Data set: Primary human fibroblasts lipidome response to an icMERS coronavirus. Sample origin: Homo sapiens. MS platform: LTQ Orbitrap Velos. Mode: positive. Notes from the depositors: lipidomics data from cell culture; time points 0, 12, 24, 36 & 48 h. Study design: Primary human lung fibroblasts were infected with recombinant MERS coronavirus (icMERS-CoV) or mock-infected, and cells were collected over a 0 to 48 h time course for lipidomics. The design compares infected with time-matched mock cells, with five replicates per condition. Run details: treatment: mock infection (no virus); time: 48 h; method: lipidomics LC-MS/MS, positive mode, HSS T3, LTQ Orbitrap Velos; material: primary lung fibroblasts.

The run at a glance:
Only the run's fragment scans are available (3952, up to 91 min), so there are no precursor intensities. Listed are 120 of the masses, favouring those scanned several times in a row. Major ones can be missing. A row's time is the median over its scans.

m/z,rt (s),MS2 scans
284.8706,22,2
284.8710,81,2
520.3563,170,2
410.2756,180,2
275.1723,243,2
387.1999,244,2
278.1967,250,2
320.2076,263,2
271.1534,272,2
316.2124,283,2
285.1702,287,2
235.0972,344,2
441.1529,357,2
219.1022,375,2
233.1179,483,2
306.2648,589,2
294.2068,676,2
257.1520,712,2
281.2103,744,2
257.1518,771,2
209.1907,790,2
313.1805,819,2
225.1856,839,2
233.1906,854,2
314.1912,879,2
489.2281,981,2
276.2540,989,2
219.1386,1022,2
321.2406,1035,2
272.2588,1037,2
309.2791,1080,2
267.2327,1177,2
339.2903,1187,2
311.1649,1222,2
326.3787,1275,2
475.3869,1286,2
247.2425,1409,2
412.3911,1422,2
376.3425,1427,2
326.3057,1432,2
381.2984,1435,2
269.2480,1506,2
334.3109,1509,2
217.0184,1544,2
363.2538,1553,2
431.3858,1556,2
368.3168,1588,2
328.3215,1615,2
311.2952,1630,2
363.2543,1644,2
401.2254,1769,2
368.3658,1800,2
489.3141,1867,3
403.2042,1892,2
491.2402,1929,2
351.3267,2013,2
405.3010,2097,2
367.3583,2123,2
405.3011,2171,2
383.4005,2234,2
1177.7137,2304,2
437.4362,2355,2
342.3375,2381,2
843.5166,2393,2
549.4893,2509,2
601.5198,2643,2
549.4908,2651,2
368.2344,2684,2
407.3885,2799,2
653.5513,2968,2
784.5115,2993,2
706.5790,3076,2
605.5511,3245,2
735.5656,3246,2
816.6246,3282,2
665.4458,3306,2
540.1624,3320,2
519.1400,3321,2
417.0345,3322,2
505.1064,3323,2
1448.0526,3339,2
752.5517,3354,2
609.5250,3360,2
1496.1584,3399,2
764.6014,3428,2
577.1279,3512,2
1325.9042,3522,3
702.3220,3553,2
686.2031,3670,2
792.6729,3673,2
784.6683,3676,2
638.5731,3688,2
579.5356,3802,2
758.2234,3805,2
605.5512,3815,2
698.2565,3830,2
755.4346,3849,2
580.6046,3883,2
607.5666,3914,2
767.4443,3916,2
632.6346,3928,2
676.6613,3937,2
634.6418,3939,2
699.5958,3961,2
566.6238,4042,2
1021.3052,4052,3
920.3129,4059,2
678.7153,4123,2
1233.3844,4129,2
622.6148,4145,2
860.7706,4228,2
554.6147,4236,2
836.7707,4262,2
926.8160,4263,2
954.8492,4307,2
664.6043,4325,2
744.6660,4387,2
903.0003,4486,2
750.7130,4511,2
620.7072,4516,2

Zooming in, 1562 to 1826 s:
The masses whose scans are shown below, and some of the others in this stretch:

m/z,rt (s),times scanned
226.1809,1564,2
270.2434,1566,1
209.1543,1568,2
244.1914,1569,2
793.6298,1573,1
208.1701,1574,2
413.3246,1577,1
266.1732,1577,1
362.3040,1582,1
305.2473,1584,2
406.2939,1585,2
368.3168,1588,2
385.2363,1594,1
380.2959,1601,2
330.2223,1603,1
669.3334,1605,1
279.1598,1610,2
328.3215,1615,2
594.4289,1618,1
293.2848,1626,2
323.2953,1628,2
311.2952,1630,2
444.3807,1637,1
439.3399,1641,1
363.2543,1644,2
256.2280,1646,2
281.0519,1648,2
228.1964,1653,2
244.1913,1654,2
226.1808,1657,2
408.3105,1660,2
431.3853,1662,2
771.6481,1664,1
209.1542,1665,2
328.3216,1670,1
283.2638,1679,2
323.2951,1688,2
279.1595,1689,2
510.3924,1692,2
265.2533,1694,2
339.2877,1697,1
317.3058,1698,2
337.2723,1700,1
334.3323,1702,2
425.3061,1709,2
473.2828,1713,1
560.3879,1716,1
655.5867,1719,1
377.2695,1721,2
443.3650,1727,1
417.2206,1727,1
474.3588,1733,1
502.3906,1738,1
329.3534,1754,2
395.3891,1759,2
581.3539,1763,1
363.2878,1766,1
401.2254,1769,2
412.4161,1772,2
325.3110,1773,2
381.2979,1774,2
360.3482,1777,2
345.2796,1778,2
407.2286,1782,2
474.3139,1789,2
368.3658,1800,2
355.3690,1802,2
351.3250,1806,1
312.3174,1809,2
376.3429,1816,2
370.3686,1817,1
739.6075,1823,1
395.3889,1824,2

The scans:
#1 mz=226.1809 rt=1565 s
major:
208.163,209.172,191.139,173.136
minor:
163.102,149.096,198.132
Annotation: The ion is C13H24NO2+. This scan alone may not settle the call. Some main peaks are unassigned, so the spectrum may be mixed.

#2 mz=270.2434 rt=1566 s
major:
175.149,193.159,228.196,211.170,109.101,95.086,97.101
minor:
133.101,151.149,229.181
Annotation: The ion is C16H32NO2+. (p = 0.99).
Peaks:
95.086 C7H11+
97.101 C7H13+
109.101 C8H13+
133.101 C10H13+
151.149 C11H19+
175.149 C13H19+
193.159 C13H21O+
211.170 C13H23O2+ loss of C3H9N
228.196 C13H26NO2+ loss of C3H6

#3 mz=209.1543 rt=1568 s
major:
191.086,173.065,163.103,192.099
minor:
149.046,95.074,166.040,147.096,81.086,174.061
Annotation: The ion is C13H21O2+. This scan alone may not settle the call. Some main peaks are unassigned, so the spectrum may be mixed.

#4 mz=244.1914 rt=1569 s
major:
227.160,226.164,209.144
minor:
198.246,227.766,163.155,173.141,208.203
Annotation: Ion formula probably C13H26NO3+. This scan alone may not settle the call. Some main peaks are unassigned, so the spectrum may be mixed.

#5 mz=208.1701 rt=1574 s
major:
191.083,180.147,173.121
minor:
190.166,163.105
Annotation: Ion formula probably C13H22NO+. This scan alone may not settle the call. Some main peaks are unassigned, so the spectrum may be mixed.

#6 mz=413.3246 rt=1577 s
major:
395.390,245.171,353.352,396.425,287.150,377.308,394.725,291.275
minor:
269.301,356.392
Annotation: Ion formula probably C22H46NaO5+. This ion alone may not settle the call.

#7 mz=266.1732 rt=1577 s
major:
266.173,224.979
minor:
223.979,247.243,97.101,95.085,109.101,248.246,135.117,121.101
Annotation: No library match. Formula: undetermined. By mass alone: 135.117 C10H15+, 109.101 C8H13+, 97.101 C7H13+, 95.085 C7H11+.

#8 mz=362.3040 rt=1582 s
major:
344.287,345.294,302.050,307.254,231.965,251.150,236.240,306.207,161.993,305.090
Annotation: Ion formula probably C21H41NNaO2+. This ion alone may not settle the call.

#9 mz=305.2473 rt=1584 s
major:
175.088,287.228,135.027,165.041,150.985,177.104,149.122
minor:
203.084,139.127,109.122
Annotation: The ion is C20H33O2+. This scan alone may not settle the call. Some main peaks are unassigned, so the spectrum may be mixed.

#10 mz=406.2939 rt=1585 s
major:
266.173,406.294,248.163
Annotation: Ion formula probably C22H41NNaO4+. (p = 0.65).
Peaks:
248.163 C13H23NNaO2+
266.173 C13H25NNaO3+
406.294 precursor

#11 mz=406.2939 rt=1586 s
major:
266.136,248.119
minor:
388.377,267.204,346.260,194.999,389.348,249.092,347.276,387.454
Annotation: The ion is C22H41NNaO4+. This scan alone may not settle the call. (p = 0.97).
Peaks:
266.136 C12H21NNaO4+

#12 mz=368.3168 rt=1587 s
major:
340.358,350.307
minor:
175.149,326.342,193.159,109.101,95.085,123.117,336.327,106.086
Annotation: Ion formula probably C22H42NO3+. Some main peaks are unassigned, so the spectrum may be mixed.

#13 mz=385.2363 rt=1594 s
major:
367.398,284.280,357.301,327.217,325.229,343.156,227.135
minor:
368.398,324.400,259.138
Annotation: Ion formula probably C22H34NaO4+. This scan alone may not settle the call. Some main peaks are unassigned, so the spectrum may be mixed.

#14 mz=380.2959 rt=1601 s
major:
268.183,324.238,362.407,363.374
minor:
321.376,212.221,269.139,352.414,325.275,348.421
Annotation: The ion is C26H38NO+. This scan alone may not settle the call.

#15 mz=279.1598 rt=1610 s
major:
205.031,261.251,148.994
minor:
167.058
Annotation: The ion is C16H23O4+. This scan alone may not settle the call. Some main peaks are unassigned, so the spectrum may be mixed.

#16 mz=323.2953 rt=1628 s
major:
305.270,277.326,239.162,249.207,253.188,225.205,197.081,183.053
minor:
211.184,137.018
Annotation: The ion is C21H39O2+. This scan alone may not settle the call. Some main peaks are unassigned, so the spectrum may be mixed.

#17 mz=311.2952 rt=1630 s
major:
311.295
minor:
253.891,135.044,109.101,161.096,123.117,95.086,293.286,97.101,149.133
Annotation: Ion C20H39O2+, likely [M+H]+ of C20H38O2; structure open. (p = 0.75).
Peaks:
95.086 C7H11+
97.101 C7H13+
109.101 C8H13+
123.117 C9H15+
149.133 C11H17+
293.286 C20H37O+ loss of H2O
311.295 precursor

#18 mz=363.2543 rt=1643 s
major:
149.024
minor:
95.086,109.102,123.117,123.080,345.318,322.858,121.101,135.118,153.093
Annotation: Ion C22H35O4+, likely [M+H]+ of C22H34O4; structure open. This scan alone may not settle the call. (p = 0.90).
Peaks:
95.086 C7H11+
109.102 C8H13+
123.080 C8H11O+
123.117 C9H15+
149.024 C8H5O3+

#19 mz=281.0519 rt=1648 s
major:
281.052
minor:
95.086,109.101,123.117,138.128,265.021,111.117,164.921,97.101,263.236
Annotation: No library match. Formula: undetermined.

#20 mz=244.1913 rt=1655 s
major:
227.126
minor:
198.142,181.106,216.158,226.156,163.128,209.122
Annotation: The ion is C13H26NO3+. This scan alone may not settle the call. Some main peaks are unassigned, so the spectrum may be mixed.

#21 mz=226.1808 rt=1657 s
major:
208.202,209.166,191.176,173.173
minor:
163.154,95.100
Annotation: The ion is C13H24NO2+. This scan alone may not settle the call. Some main peaks are unassigned, so the spectrum may be mixed.

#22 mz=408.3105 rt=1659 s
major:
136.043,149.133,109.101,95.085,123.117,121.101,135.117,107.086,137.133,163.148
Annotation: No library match. Formula: undetermined. By mass alone: 163.148 C12H19+, 149.133 C11H17+, 137.133 C10H17+, 135.117 C10H15+, 123.117 C9H15+, 121.101 C9H13+, 109.101 C8H13+, 107.086 C8H11+, 95.085 C7H11+.

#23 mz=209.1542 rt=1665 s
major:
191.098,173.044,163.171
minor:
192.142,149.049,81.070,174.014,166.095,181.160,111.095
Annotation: The ion is C13H21O2+. This scan alone may not settle the call. Some main peaks are unassigned, so the spectrum may be mixed.

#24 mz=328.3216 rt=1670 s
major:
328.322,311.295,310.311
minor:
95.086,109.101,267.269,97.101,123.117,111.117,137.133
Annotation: The ion is C20H42NO2+. (p = 1.00). Likely class: Organonitrogen compounds.
Peaks:
95.086 C7H11+
97.101 C7H13+
109.101 C8H13+
111.117 C8H15+
123.117 C9H15+
267.269 C18H35O+ loss of C2H7NO
310.311 C20H40NO+ loss of H2O
311.295 C20H39O2+ loss of NH3
328.322 precursor

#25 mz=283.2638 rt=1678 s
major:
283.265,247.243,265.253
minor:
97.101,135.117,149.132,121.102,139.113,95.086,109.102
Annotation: Tentatively the lipid FA 18:1 (C18H34O2, [M+H]+). (p = 0.54).
Peaks:
95.086 C7H11+
97.101 C7H13+
109.102 C8H13+
121.102 C9H13+
135.117 C10H15+
139.113 C9H15O+
149.132 C11H17+
247.243 C18H31+ loss of 2 H2O
265.253 C18H33O+ loss of H2O
283.265 precursor

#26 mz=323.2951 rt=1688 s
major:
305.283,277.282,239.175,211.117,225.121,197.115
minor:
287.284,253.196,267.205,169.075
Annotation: The ion is C21H39O2+. This scan alone may not settle the call. Some main peaks are unassigned, so the spectrum may be mixed.

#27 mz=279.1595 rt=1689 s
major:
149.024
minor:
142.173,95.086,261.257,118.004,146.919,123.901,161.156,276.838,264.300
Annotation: Ion C16H23O4+, likely [M+H]+ of C16H22O4; structure open. (p = 0.86). Likely class: Benzene and substituted derivatives.
Structure candidates for C16H22O4 [M+H]+, most likely first:
Dibutyl phthalate, CCCCOC(=O)c1ccccc1C(=O)OCCCC (0.19)
Octyl hydrogen phthalate, CCCCCCCCOC(=O)c1ccccc1C(=O)O (0.05)
Diisobutyl phthalate, CC(C)COC(=O)c1ccccc1C(=O)OCC(C)C (0.05)
2-Methyl butyl propyl phthalate, CCCOC(=O)c1ccccc1C(=O)OCC(C)CC (0.03)
other (0.68)
Peaks:
95.086 C7H11+
149.024 C8H5O3+

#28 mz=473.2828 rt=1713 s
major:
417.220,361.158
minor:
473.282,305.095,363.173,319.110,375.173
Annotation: Ion C28H42O4P+, likely [M+H]+ of C28H41O4P; structure open. (p = 0.92). Likely class: Organic phosphoric acids and derivatives.
Structure candidates for C28H41O4P [M+H]+, most likely first:
CC(C)(C)c1cc2c(c(C(C)(C)C)c1)OP(=O)(O)Oc1c-2cc(C(C)(C)C)cc1C(C)(C)C (0.44)
CCCc1cc2c(c(C(C)(C)C)c1)OP(=O)(O)Oc1c(cc(CCC)cc1C(C)(C)C)CC2 (0.03)
other (0.53)
Peaks:
305.095 C16H18O4P+
361.158 C20H26O4P+
417.220 C24H34O4P+ loss of C4H8
473.282 precursor

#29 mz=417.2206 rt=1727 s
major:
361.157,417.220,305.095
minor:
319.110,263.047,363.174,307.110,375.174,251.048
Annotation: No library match. Tentative formulas, best first: C24H34O4P+, score 0.15. Precursor loses C4H8 to 361.157.

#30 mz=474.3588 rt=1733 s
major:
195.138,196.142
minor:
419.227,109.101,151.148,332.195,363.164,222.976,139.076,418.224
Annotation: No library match. Formula: undetermined. By mass alone: 151.148 C11H19+, 109.101 C8H13+.

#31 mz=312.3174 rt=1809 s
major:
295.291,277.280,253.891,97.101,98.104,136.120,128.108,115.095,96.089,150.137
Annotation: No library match. Formula: undetermined. Precursor loses NH3 to 295.291, H2O + NH3 to 277.280. By mass alone: 97.101 C7H13+.

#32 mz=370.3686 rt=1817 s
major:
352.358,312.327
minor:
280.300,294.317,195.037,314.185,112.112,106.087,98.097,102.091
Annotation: Ion C23H48NO2+, likely [M+H]+ of C23H47NO2; structure open. (p = 0.76).
Peaks:
280.300 C19H38N+ loss of C4H10O2
294.317 C20H40N+ loss of C3H8O2
312.327 C20H42NO+ loss of C3H6O
352.358 C23H46NO+ loss of H2O

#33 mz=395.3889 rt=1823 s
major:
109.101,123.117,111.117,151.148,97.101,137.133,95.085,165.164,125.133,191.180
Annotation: Ion C26H51O2+, likely [M+H]+ of C26H50O2; structure open. (p = 0.80).
Peaks:
95.085 C7H11+
97.101 C7H13+
109.101 C8H13+
111.117 C8H15+
123.117 C9H15+
125.133 C9H17+
137.133 C10H17+
151.148 C11H19+
165.164 C12H21+
191.180 C14H23+

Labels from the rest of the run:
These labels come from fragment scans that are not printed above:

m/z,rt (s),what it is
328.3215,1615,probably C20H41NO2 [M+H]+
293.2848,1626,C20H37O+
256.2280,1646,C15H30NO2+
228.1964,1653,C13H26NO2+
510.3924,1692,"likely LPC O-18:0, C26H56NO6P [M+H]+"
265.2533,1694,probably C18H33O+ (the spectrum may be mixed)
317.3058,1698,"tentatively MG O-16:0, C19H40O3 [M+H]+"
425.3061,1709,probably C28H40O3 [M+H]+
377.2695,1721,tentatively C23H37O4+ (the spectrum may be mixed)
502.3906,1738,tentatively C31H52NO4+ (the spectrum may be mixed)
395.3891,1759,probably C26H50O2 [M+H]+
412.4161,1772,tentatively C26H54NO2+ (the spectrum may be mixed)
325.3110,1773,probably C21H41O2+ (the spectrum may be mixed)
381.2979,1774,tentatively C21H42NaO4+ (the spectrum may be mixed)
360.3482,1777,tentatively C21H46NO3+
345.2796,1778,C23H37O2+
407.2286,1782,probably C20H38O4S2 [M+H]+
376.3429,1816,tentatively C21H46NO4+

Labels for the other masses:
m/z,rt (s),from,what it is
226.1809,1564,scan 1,probably C13H24NO2+ (the spectrum may be mixed)
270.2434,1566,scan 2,C16H32NO2+
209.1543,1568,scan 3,probably C13H21O2+ (the spectrum may be mixed)
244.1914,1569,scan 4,tentatively C13H26NO3+ (the spectrum may be mixed)
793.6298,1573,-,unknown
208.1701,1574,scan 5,tentatively C13H22NO+ (the spectrum may be mixed)
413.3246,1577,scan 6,tentatively C22H46NaO5+
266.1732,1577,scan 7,unknown
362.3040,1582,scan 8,tentatively C21H41NNaO2+
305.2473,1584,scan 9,probably C20H33O2+ (the spectrum may be mixed)
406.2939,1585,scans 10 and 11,tentatively C22H41NNaO4+
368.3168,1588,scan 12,tentatively C22H42NO3+ (the spectrum may be mixed)
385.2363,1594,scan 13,tentatively C22H34NaO4+ (the spectrum may be mixed)
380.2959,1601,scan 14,probably C26H38NO+
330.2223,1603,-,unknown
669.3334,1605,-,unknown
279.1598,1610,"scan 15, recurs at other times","probably C16H23O4+ (the spectrum may be mixed) (perhaps background, or a peak's tail)"
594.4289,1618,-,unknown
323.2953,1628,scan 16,probably C21H39O2+ (the spectrum may be mixed)
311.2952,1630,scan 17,probably C20H38O2 [M+H]+
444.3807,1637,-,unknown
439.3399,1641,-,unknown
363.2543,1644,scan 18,probably C22H34O4 [M+H]+
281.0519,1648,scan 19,unknown
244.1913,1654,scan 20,probably C13H26NO3+ (the spectrum may be mixed)
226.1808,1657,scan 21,probably C13H24NO2+ (the spectrum may be mixed)
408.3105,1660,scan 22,unknown
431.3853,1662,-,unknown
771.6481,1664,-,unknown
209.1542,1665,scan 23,probably C13H21O2+ (the spectrum may be mixed)
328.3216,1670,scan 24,C20H42NO2+
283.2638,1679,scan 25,"tentatively FA 18:1, C18H34O2 [M+H]+"
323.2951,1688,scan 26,probably C21H39O2+ (the spectrum may be mixed)
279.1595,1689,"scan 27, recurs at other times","probably C16H22O4 [M+H]+ (perhaps background, or a peak's tail)"
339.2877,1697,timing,probably [M+Na]+ of the molecule that gives 317.3058 (tentatively MG O-16:0)
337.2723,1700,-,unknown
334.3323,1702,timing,probably [M+NH4]+ of the molecule that gives 317.3058 (tentatively MG O-16:0)
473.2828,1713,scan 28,probably C28H41O4P [M+H]+
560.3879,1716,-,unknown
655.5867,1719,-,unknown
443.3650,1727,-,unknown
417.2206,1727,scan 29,unknown
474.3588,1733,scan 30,unknown
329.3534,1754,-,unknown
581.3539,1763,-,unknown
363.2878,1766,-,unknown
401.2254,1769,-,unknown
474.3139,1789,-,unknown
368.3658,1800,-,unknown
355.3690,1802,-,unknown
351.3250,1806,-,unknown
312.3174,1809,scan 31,unknown
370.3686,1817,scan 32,probably C23H47NO2 [M+H]+
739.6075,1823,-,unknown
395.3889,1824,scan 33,probably C26H50O2 [M+H]+

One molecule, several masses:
- At 1698 s, 3 masses probably come from one molecule, tentatively MG O-16:0 (C19H40O3): 317.3058 [M+H]+, 339.2877 [M+Na]+ and 334.3323 [M+NH4]+.